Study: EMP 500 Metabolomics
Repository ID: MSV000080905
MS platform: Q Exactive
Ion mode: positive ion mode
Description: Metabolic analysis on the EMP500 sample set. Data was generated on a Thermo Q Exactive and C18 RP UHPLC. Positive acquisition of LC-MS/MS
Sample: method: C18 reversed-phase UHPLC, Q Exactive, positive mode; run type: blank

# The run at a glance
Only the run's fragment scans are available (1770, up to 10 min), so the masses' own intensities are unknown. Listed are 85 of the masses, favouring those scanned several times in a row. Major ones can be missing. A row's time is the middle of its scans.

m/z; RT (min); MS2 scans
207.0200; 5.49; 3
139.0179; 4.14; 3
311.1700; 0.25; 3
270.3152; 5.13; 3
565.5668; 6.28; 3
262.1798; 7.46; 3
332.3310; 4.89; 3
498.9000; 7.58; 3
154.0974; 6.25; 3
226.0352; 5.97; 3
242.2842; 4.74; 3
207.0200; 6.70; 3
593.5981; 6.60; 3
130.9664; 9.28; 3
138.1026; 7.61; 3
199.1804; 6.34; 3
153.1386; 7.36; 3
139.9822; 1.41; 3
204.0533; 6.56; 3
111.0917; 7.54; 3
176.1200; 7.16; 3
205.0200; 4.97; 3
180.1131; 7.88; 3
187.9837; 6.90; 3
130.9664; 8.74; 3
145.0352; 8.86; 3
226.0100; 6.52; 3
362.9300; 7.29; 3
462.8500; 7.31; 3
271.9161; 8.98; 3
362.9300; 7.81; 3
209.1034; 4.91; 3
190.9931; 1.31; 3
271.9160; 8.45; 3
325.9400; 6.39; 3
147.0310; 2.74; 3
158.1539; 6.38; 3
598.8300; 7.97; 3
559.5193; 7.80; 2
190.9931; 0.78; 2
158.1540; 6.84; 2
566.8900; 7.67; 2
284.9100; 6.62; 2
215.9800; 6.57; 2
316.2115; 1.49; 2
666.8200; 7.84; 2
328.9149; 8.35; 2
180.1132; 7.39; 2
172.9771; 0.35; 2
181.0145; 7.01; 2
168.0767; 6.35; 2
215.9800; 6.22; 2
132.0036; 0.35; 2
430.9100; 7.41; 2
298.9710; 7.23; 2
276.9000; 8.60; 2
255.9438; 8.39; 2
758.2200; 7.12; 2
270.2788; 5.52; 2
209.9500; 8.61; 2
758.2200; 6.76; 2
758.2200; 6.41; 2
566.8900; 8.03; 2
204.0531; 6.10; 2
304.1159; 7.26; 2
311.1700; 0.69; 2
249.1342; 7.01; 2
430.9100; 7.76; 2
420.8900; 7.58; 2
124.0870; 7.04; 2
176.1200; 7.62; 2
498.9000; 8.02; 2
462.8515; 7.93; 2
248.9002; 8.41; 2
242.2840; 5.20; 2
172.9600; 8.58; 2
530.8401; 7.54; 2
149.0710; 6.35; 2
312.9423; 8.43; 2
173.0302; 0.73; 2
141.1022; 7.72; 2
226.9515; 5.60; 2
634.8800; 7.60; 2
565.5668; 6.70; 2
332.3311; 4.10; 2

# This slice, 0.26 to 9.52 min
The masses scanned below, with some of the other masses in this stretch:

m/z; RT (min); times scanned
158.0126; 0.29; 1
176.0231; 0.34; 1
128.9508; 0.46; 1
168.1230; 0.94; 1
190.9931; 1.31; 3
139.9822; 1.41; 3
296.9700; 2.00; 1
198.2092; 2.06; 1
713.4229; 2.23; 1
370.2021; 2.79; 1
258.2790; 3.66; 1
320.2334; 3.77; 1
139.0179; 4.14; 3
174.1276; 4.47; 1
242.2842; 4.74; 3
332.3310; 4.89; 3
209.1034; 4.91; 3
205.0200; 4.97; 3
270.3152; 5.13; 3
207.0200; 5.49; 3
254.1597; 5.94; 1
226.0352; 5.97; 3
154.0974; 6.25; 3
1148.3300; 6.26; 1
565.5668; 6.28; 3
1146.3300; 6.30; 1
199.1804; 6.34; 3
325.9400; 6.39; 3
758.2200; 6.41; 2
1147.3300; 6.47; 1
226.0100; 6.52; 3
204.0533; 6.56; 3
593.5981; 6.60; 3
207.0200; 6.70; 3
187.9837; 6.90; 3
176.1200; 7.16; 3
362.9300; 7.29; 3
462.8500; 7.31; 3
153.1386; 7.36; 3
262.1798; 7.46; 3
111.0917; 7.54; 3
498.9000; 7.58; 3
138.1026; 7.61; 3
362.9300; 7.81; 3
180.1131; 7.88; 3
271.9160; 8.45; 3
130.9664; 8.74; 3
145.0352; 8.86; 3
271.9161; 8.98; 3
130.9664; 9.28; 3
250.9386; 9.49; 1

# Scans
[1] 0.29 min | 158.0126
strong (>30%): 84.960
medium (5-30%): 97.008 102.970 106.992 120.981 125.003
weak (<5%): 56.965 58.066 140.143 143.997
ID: Probably not a sample metabolite as such: calcium adduct ion, CaC4H8NO3+. Confidence 0.75.

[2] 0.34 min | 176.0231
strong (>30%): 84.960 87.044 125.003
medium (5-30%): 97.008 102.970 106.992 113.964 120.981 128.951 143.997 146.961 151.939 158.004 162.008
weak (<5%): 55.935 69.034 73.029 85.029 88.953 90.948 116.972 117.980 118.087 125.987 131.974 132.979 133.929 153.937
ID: Likely inorganic or metal-containing ion. Confidence 0.80.

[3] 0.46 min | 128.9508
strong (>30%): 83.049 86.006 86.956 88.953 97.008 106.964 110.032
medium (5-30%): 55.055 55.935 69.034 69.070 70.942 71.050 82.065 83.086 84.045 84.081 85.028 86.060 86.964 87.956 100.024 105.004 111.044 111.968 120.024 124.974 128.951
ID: Probably not a sample metabolite as such: iron adduct ion, FeC2H3NO2+. A better scan would help confirm this. Confidence 0.95.

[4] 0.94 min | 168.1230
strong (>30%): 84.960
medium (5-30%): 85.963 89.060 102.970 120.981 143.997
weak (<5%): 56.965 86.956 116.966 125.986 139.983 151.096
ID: C6H18NO4+; most likely C6H14O4 as [M+NH4]+. No structure assigned. Some main peaks are unassigned, so the spectrum may be mixed.

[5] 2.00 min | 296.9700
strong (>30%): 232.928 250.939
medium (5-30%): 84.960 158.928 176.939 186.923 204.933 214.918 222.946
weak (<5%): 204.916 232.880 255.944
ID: Likely inorganic or metal-containing ion. Confidence 0.80.

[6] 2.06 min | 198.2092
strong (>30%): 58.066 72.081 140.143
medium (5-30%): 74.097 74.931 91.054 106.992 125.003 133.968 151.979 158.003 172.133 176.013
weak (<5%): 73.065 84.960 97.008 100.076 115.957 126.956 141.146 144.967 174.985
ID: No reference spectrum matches. Formula: undetermined. Low-mass fragments fit 140.143 C9H18N+.

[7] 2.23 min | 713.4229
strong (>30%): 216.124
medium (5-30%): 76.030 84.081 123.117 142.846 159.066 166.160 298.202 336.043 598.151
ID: Tentative composition C36H61N2O12+. Confidence 0.67.
Assigned peaks:
84.081 C5H10N+
123.117 C9H15+
159.066 C7H11O4+
166.160 C11H20N+
216.124 C10H18NO4+
298.202 C16H28NO4+

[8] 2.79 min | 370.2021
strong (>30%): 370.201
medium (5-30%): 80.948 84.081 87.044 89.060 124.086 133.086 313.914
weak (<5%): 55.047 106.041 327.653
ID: Tentative composition C22H28NO4+. A better scan would help confirm this. Confidence 0.77.
Assigned peaks:
84.081 C5H10N+
87.044 C4H7O2+
106.041 C7H6O+•
370.201 C22H28NO4+ precursor

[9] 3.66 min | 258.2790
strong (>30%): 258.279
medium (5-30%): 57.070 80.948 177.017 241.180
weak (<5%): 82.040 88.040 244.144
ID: Composition C16H36NO+; not identified further. A better scan would help confirm this.

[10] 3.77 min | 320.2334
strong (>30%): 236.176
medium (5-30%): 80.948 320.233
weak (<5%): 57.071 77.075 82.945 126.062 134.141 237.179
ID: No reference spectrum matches. Formula candidates: C18H30N3O2+, score 0.29.

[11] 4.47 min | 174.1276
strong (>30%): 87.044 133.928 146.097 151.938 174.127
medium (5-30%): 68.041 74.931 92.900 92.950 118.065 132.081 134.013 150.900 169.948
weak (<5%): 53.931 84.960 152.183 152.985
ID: Tentative composition C12H16N+. This ion alone may not settle the call. Some main peaks are unassigned, so the spectrum may be mixed.

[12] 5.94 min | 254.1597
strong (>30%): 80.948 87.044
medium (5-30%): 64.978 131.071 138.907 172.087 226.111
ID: C10H24NO6+; most likely C10H20O6 as [M+NH4]+. No structure assigned. A better scan would help confirm this. Confidence 0.92.
Assigned peaks:
87.044 C4H7O2+
131.071 C6H11O3+
Chance of each structure for C10H20O6 [M+NH4]+:
O=CCOCCOCCOCCOCCO: 0.07
2-[2-[2-(2-hydroxyethoxy)ethoxy]ethoxy]ethyl acetate, CC(=O)OCCOCCOCCOCCO (in silico): 0.03
not listed: 0.90

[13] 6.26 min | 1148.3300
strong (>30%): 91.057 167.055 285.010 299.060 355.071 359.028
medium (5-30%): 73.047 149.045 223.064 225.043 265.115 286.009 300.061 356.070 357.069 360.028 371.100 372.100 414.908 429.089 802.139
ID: Likely siloxane background ion. Confidence 0.95.

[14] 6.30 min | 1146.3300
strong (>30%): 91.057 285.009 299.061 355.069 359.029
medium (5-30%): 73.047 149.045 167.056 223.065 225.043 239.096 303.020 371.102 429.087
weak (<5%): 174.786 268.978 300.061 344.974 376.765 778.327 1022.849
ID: Likely siloxane background ion. Confidence 0.95.

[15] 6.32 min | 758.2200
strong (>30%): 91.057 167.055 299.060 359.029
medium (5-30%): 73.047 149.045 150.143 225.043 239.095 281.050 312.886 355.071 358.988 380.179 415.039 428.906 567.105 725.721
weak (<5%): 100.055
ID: Likely siloxane background ion. Confidence 0.95.

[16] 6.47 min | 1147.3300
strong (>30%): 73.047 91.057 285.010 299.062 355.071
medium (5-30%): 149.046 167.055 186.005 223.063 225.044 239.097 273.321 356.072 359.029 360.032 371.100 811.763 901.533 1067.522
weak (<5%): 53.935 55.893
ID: Likely siloxane background ion. Confidence 0.95.

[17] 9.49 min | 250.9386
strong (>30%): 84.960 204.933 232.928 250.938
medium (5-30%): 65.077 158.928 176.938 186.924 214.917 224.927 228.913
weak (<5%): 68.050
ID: Likely inorganic or metal-containing ion. Confidence 0.80.

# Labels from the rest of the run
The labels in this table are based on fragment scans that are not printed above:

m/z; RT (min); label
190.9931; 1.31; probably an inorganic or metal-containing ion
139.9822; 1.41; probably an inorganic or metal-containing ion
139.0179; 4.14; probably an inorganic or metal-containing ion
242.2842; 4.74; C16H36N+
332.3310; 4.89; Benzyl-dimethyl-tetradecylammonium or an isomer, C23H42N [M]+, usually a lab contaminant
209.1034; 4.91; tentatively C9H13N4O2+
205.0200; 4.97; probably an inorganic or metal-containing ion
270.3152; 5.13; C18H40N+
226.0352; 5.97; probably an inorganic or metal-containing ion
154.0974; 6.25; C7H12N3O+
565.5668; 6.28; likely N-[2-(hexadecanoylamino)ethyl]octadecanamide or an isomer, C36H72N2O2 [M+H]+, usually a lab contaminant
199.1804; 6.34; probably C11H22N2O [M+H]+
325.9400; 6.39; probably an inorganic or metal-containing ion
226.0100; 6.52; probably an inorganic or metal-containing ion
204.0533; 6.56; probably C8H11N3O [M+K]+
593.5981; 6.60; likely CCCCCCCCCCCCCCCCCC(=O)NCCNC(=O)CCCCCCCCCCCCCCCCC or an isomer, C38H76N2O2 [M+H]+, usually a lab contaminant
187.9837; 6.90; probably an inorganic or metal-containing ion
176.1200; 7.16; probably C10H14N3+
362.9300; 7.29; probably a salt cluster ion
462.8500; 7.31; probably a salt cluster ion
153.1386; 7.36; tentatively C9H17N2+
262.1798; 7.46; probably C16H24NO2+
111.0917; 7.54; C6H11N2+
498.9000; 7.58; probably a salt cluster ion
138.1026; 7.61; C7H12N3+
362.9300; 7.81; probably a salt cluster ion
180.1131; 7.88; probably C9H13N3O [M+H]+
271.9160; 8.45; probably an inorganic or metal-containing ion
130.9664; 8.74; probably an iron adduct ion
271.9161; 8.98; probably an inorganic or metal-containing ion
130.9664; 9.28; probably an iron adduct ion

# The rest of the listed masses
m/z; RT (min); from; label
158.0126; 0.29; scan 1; probably a calcium adduct ion
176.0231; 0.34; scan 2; probably an inorganic or metal-containing ion
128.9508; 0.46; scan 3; probably an iron adduct ion
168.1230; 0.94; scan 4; probably C6H14O4 [M+NH4]+ (the spectrum may be mixed)
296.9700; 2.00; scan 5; probably an inorganic or metal-containing ion
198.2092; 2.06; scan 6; unknown
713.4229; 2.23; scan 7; tentatively C36H61N2O12+
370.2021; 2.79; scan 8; tentatively C22H28NO4+
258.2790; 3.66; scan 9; probably C16H36NO+
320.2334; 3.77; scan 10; unknown
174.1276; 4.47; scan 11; tentatively C12H16N+ (the spectrum may be mixed)
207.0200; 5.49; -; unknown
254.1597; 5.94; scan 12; probably C10H20O6 [M+NH4]+
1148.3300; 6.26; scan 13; probably a siloxane background ion
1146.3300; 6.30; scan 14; probably a siloxane background ion
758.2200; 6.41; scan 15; probably a siloxane background ion
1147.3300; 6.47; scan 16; probably a siloxane background ion
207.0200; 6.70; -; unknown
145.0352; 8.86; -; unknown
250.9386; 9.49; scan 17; probably an inorganic or metal-containing ion